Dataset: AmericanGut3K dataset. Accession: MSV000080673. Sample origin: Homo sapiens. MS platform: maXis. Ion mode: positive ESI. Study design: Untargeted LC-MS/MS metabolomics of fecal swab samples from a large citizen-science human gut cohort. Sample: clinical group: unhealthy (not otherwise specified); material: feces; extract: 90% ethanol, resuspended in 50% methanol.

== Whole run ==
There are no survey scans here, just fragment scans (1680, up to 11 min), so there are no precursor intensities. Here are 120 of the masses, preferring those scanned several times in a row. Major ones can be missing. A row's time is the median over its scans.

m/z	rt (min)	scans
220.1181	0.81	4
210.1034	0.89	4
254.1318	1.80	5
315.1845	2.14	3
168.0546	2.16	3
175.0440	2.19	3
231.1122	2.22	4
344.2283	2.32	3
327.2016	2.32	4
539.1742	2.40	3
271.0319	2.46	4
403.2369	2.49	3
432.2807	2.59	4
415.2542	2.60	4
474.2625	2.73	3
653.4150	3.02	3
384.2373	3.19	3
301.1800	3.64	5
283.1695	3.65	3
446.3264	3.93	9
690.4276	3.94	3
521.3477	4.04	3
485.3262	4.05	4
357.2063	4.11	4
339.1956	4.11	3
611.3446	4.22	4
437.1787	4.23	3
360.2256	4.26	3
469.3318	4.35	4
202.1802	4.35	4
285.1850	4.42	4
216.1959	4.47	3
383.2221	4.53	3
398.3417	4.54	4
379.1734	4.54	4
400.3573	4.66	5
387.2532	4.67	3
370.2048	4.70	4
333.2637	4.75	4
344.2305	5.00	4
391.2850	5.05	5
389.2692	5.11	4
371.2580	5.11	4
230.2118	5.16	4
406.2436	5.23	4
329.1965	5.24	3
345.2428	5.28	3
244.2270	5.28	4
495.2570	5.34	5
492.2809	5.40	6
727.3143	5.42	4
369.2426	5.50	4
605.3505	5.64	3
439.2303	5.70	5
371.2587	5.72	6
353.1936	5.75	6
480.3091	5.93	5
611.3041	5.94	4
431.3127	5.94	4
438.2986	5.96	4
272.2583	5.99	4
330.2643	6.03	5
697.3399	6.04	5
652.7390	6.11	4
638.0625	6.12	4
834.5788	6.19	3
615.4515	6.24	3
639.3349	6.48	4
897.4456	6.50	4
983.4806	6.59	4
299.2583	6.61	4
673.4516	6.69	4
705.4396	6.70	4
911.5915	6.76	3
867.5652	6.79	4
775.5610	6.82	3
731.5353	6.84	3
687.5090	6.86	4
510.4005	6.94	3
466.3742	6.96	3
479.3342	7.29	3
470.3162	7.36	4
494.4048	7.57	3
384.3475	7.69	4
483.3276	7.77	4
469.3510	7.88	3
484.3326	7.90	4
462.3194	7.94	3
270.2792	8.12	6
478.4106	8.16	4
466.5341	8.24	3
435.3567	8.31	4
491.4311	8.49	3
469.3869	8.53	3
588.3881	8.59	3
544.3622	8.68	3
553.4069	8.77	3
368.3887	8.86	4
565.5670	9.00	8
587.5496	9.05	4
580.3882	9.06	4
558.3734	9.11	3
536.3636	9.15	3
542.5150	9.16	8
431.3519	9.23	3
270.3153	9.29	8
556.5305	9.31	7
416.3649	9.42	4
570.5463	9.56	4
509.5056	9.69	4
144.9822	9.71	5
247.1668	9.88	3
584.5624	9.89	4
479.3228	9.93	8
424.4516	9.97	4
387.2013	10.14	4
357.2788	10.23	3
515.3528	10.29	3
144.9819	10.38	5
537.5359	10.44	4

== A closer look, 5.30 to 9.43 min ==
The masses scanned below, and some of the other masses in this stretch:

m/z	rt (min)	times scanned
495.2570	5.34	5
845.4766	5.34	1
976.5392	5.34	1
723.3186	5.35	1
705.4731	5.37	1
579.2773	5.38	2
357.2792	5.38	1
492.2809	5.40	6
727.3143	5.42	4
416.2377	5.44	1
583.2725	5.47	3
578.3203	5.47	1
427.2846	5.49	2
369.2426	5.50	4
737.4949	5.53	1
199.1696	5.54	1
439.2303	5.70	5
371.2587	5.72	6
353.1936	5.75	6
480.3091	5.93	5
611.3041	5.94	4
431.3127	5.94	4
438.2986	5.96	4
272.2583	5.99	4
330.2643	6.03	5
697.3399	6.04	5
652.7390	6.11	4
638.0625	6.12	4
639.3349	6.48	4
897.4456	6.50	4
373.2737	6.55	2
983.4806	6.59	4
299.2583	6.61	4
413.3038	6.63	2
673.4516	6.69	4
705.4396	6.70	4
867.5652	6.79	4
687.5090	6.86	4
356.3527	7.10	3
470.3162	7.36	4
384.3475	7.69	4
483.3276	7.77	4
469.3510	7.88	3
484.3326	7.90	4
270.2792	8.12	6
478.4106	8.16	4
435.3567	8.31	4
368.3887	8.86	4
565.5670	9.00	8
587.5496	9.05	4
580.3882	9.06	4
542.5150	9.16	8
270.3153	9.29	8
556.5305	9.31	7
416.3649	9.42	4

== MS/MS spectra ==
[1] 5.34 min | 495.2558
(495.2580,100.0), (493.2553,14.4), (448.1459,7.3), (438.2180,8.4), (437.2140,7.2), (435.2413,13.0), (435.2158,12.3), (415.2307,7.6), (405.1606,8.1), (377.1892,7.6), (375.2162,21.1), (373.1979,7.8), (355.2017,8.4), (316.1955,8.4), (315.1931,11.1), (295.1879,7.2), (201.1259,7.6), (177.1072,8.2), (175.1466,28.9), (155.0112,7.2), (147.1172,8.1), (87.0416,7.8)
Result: Best ion formula, uncertain: C24H40NaO9+. This scan alone may not settle the call.

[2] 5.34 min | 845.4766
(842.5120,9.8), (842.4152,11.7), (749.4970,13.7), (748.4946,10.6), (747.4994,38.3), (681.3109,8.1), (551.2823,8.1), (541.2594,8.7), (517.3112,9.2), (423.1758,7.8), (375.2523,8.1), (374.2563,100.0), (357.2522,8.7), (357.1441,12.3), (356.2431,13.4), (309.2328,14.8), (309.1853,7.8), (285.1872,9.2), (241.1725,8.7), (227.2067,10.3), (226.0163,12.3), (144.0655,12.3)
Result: Mass differences fit H3PO4 to 747.4994. Low-mass fragments fit 144.0655 C6H10NO3+.

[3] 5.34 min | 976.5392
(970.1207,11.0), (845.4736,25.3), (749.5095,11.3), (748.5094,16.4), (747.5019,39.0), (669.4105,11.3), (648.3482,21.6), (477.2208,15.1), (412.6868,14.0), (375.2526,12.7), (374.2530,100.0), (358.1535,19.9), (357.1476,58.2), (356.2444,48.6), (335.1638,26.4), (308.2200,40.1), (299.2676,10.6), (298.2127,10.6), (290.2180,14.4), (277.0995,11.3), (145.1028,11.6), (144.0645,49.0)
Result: Low-mass fragments fit 144.0645 C6H10NO3+.

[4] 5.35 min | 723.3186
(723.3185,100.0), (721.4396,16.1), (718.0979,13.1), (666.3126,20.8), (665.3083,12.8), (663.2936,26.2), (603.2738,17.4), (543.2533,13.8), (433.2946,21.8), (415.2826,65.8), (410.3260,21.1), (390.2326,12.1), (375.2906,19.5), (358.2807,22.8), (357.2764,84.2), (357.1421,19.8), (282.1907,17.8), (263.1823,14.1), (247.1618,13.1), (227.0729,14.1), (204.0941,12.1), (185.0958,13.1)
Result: Best ion formula, uncertain: C34H52NaO15+. This scan alone may not settle the call.
Annotated peaks:
- 723.3185 C34H52NaO15+ (precursor)
- 663.2936 C32H48NaO13+ loss of C2H4O2
- 603.2738 C30H44NaO11+
- 543.2533 C28H40NaO9+
- 433.2946 C26H41O5+
- 375.2906 C24H39O3+
- 204.0941 C16H12+•
- 185.0958 C13H13O+

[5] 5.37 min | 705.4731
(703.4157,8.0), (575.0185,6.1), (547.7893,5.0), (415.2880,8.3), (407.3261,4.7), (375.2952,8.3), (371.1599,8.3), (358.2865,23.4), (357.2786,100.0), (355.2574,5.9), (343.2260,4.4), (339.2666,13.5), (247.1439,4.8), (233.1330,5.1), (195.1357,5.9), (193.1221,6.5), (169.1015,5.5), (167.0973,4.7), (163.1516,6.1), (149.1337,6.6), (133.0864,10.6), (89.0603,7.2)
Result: Low-mass fragments fit 169.1015 C13H13+, 133.0864 C6H13O3+, 89.0603 C4H9O2+.

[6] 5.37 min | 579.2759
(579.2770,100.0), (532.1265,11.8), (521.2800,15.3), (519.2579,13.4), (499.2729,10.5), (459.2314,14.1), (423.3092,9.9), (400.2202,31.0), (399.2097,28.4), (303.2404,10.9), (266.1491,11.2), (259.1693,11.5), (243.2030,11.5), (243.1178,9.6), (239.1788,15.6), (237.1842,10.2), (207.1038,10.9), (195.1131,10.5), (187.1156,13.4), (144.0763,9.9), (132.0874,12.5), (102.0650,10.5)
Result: Best ion formula, uncertain: C28H44NaO11+. This scan alone may not settle the call.

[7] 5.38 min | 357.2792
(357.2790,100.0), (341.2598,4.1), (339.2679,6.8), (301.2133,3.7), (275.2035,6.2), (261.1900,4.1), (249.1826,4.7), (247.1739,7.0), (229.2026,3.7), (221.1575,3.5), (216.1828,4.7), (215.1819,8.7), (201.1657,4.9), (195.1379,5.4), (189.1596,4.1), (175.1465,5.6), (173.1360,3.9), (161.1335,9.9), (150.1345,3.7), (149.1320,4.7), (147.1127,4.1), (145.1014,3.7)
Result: Composition C24H37O2+; not identified further.

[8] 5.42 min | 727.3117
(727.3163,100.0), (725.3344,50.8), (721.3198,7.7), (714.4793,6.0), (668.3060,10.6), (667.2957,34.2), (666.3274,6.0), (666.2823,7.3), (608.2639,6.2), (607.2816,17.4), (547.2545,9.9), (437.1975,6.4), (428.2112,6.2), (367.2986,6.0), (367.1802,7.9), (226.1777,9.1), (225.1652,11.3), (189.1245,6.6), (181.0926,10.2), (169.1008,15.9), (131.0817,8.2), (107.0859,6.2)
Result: Best ion formula, uncertain: C33H52NaO16+. This ion alone may not settle the call.

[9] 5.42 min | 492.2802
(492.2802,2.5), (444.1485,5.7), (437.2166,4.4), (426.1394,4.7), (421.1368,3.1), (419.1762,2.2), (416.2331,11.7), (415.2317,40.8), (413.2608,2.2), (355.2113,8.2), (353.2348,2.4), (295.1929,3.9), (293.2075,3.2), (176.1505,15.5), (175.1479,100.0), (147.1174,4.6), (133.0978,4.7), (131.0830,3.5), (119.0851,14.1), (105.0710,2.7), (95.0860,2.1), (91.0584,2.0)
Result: Ion C23H42NO10+, likely [M+NH4]+ of C23H38O10; structure open. Likely class: Carboxylic acids and derivatives.
Candidates for C23H38O10 [M+NH4]+, with the chance of each:
- (4,6,7,9-tetraacetyloxy-5-propyldecan-2-yl) acetate, CCCC(C(CC(C)OC(C)=O)OC(C)=O)C(OC(C)=O)C(CC(C)OC(C)=O)OC(C)=O 0.09
- CCCC(CC(CC(CC(CC(C)OC(C)=O)OC(C)=O)OC(C)=O)OC(C)=O)OC(C)=O (in silico) 0.05
- other 0.86
Annotated peaks:
- 492.2802 C23H42NO10+ (precursor)
- 415.2317 C21H35O8+ loss of C2H7NO2
- 355.2113 C19H31O6+
- 175.1479 C13H19+
- 147.1174 C11H15+
- 119.0851 C9H11+

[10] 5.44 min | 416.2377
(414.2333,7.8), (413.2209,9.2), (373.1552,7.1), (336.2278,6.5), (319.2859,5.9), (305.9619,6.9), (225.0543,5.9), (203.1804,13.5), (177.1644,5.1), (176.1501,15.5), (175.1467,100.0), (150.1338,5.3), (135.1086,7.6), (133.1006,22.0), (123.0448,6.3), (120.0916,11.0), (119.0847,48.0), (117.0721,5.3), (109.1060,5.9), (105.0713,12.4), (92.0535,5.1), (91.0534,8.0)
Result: Ion C23H34N3O2S+, likely [M+H]+ of C23H33N3O2S; structure open. This scan alone may not settle the call.
Candidates for C23H33N3O2S [M+H]+, with the chance of each:
- Cc1cc(C(C)(C)C)cc(C)c1CN1CCN(c2ccc(S(N)(=O)=O)cc2)CC1 0.11
- other 0.89
Annotated peaks:
- 177.1644 C13H21+
- 175.1467 C13H19+
- 133.1006 C10H13+
- 119.0847 C9H11+
- 117.0721 C6H13S+
- 92.0535 C3H10NS+
- 91.0534 C7H7+

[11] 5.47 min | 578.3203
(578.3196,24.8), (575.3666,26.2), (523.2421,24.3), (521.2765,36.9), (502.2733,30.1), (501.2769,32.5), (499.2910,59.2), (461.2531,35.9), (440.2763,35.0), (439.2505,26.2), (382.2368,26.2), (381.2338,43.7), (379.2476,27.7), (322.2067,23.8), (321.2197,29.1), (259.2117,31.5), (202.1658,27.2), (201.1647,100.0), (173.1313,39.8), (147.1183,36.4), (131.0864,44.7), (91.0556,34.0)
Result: Best ion formula, uncertain: C27H48NO12+. This scan alone may not settle the call.

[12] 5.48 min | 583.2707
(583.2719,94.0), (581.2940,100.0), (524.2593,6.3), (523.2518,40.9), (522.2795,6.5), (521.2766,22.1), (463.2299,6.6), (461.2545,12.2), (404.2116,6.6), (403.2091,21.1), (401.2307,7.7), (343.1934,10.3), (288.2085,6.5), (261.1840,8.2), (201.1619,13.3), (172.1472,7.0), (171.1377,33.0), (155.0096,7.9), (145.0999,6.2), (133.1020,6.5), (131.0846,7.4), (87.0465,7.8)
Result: Best ion formula, uncertain: C27H44NaO12+. This scan alone may not settle the call.
Annotated peaks:
- 583.2719 C27H44NaO12+ (precursor)
- 461.2545 C26H37O7+
- 403.2091 C21H32NaO6+
- 343.1934 C14H31O9+
- 261.1840 C17H25O2+
- 171.1377 C10H19O2+
- 145.0999 C11H13+
- 131.0846 C10H11+

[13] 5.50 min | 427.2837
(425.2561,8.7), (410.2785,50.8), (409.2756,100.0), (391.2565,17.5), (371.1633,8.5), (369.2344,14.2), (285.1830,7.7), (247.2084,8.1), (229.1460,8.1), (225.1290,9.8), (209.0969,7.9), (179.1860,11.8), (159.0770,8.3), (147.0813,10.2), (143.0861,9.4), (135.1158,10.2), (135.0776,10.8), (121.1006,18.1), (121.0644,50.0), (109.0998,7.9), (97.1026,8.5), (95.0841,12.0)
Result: Best ion formula, uncertain: C27H39O4+. This scan alone may not settle the call.

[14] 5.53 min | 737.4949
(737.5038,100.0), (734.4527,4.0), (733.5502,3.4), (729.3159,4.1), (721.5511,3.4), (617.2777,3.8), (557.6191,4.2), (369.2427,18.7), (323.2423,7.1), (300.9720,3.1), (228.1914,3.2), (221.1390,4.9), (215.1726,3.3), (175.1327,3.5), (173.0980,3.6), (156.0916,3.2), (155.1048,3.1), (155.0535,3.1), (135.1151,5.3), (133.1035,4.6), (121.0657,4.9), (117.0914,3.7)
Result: Low-mass fragments fit 117.0914 C6H13O2+.

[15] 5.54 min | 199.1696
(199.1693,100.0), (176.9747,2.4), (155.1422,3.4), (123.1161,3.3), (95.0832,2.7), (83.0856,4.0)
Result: Ion C12H23O2+, likely [M+H]+ of C12H22O2; structure open.
Candidates for C12H22O2 [M+H]+, with the chance of each:
- Vinyl decanoate, C=COC(=O)CCCCCCCCC 0.16
- Menthyl acetate, CC(=O)OC1CC(C)CCC1C(C)C 0.04
- 3-Hexenyl hexanoate, CCC=CCCOC(=O)CCCCC 0.03
- other 0.77
Annotated peaks:
- 199.1693 C12H23O2+ (precursor)
- 155.1422 C10H19O+ loss of C2H4O
- 123.1161 C9H15+ loss of C3H8O2
- 83.0856 C6H11+

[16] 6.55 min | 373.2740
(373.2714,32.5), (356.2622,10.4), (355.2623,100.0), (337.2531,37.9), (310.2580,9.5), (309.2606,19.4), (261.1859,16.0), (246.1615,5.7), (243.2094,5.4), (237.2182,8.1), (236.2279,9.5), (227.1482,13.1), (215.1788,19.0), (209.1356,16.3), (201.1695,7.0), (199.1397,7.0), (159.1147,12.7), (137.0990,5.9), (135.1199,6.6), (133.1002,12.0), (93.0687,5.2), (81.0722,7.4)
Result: Composition C24H37O3+; not identified further. Likely class: Steroids and steroid derivatives.
Annotated peaks:
- 373.2714 C24H37O3+ (precursor)
- 355.2623 C24H35O2+ loss of H2O
- 337.2531 C24H33O+ loss of 2 H2O
- 261.1859 C17H25O2+
- 243.2094 C18H27+
- 215.1788 C16H23+
- 133.1002 C10H13+
- 93.0687 C7H9+

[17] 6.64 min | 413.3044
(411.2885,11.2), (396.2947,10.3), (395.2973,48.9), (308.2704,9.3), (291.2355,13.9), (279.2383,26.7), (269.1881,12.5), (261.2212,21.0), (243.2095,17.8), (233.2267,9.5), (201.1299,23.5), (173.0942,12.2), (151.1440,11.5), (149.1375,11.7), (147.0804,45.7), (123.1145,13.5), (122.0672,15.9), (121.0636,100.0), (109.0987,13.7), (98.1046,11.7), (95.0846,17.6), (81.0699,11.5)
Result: Composition C27H41O3+; not identified further.
Candidates for C27H40O3 [M+H]+, with the chance of each:
- CC(C)CCC1(O)OC2CC3C4CCC5=CC(=O)C=CC5(C)C4CCC3(C)C2C1C 0.29
- CC(CO)CCCC(C)C1C(=O)CC2C3CCC4=CC(=O)C=CC4(C)C3CCC21C 0.17
- CC(C)CCC1(O)OCC23CCC4C(CCC5=CC(=O)C=CC54C)C2CCC3C1C 0.04
- other 0.50
Annotated peaks:
- 269.1881 C19H25O+
- 261.2212 C18H29O+
- 243.2095 C18H27+
- 233.2267 C17H29+
- 147.0804 C10H11O+
- 121.0636 C8H9O+
- 95.0846 C7H11+
- 81.0699 C6H9+

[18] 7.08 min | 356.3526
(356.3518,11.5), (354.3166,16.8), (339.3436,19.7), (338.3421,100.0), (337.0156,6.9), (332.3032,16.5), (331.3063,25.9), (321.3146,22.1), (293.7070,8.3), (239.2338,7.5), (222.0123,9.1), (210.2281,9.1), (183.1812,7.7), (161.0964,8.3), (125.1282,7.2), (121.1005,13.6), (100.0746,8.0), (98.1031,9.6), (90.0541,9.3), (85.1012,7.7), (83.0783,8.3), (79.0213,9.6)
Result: Composition C22H46NO2+; not identified further.
Annotated peaks:
- 356.3518 C22H46NO2+ (precursor)
- 338.3421 C22H44NO+ loss of H2O
- 321.3146 C22H41O+ loss of H2O + NH3
- 121.1005 C9H13+
- 100.0746 C5H10NO+
- 90.0541 C3H8NO2+
- 85.1012 C6H13+

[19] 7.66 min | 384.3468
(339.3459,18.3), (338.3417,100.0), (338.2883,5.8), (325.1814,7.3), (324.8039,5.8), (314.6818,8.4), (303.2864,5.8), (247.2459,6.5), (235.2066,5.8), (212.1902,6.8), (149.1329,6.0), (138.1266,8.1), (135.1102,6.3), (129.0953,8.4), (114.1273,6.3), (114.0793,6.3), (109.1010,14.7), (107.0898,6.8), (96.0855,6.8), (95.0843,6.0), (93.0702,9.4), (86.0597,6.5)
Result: Composition C23H46NO3+; not identified further.
Annotated peaks:
- 338.3417 C22H44NO+ loss of CH2O2
- 149.1329 C11H17+
- 138.1266 C9H16N+
- 114.1273 C7H16N+
- 109.1010 C8H13+
- 95.0843 C7H11+
- 93.0702 C7H9+
- 86.0597 C4H8NO+

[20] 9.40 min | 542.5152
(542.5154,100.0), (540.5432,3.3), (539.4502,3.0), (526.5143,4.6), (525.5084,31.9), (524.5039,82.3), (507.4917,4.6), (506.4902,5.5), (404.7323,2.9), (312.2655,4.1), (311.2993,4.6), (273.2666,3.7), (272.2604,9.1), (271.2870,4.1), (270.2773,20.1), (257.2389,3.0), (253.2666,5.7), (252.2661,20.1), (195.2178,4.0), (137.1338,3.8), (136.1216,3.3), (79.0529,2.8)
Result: Ion C33H68NO4+, likely [M+H]+ of C33H67NO4; structure open. Likely class: Sphingolipids.
Annotated peaks:
- 542.5154 C33H68NO4+ (precursor)
- 524.5039 C33H66NO3+ loss of H2O
- 506.4902 C33H64NO2+ loss of 2 H2O
- 270.2773 C17H36NO+

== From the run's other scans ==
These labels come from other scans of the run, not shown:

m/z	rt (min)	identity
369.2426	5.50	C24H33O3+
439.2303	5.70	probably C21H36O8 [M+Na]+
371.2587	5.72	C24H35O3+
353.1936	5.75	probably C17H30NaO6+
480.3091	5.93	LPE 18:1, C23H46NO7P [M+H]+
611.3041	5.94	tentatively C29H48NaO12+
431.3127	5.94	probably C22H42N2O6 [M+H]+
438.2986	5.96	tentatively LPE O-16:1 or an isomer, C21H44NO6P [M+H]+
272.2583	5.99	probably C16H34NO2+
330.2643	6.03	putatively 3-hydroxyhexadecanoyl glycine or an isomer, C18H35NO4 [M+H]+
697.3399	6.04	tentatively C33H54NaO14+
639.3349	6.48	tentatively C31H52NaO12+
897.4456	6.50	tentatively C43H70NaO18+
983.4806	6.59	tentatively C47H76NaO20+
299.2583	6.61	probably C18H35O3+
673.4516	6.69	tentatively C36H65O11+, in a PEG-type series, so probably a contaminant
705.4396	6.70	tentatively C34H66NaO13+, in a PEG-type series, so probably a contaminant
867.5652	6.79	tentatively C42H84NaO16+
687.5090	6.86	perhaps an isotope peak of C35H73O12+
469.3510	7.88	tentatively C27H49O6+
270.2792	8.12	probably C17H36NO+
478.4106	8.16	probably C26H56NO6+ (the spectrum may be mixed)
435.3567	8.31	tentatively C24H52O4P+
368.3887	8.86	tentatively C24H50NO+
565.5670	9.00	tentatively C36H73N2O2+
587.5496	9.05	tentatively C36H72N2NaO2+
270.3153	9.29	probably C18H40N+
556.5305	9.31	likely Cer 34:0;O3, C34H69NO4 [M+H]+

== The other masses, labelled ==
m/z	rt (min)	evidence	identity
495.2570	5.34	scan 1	tentatively C24H40NaO9+
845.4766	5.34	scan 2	unknown
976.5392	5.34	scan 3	unknown
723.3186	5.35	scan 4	tentatively C34H52NaO15+
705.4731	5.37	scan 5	unknown
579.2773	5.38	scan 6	tentatively C28H44NaO11+
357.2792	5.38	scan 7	probably C24H37O2+
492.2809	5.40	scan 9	probably C23H38O10 [M+NH4]+
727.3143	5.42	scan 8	tentatively C33H52NaO16+
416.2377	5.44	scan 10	probably C23H33N3O2S [M+H]+
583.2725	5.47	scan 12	tentatively C27H44NaO12+
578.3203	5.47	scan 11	tentatively C27H48NO12+
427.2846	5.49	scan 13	tentatively C27H39O4+
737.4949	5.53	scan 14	unknown
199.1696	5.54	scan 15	probably C12H22O2 [M+H]+
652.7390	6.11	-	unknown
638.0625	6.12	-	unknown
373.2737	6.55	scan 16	C24H37O3+
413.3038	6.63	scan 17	C27H41O3+
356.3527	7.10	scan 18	C22H46NO2+
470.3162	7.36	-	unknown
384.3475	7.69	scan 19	C23H46NO3+
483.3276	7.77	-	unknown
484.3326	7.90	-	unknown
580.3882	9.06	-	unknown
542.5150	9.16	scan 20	probably C33H67NO4 [M+H]+
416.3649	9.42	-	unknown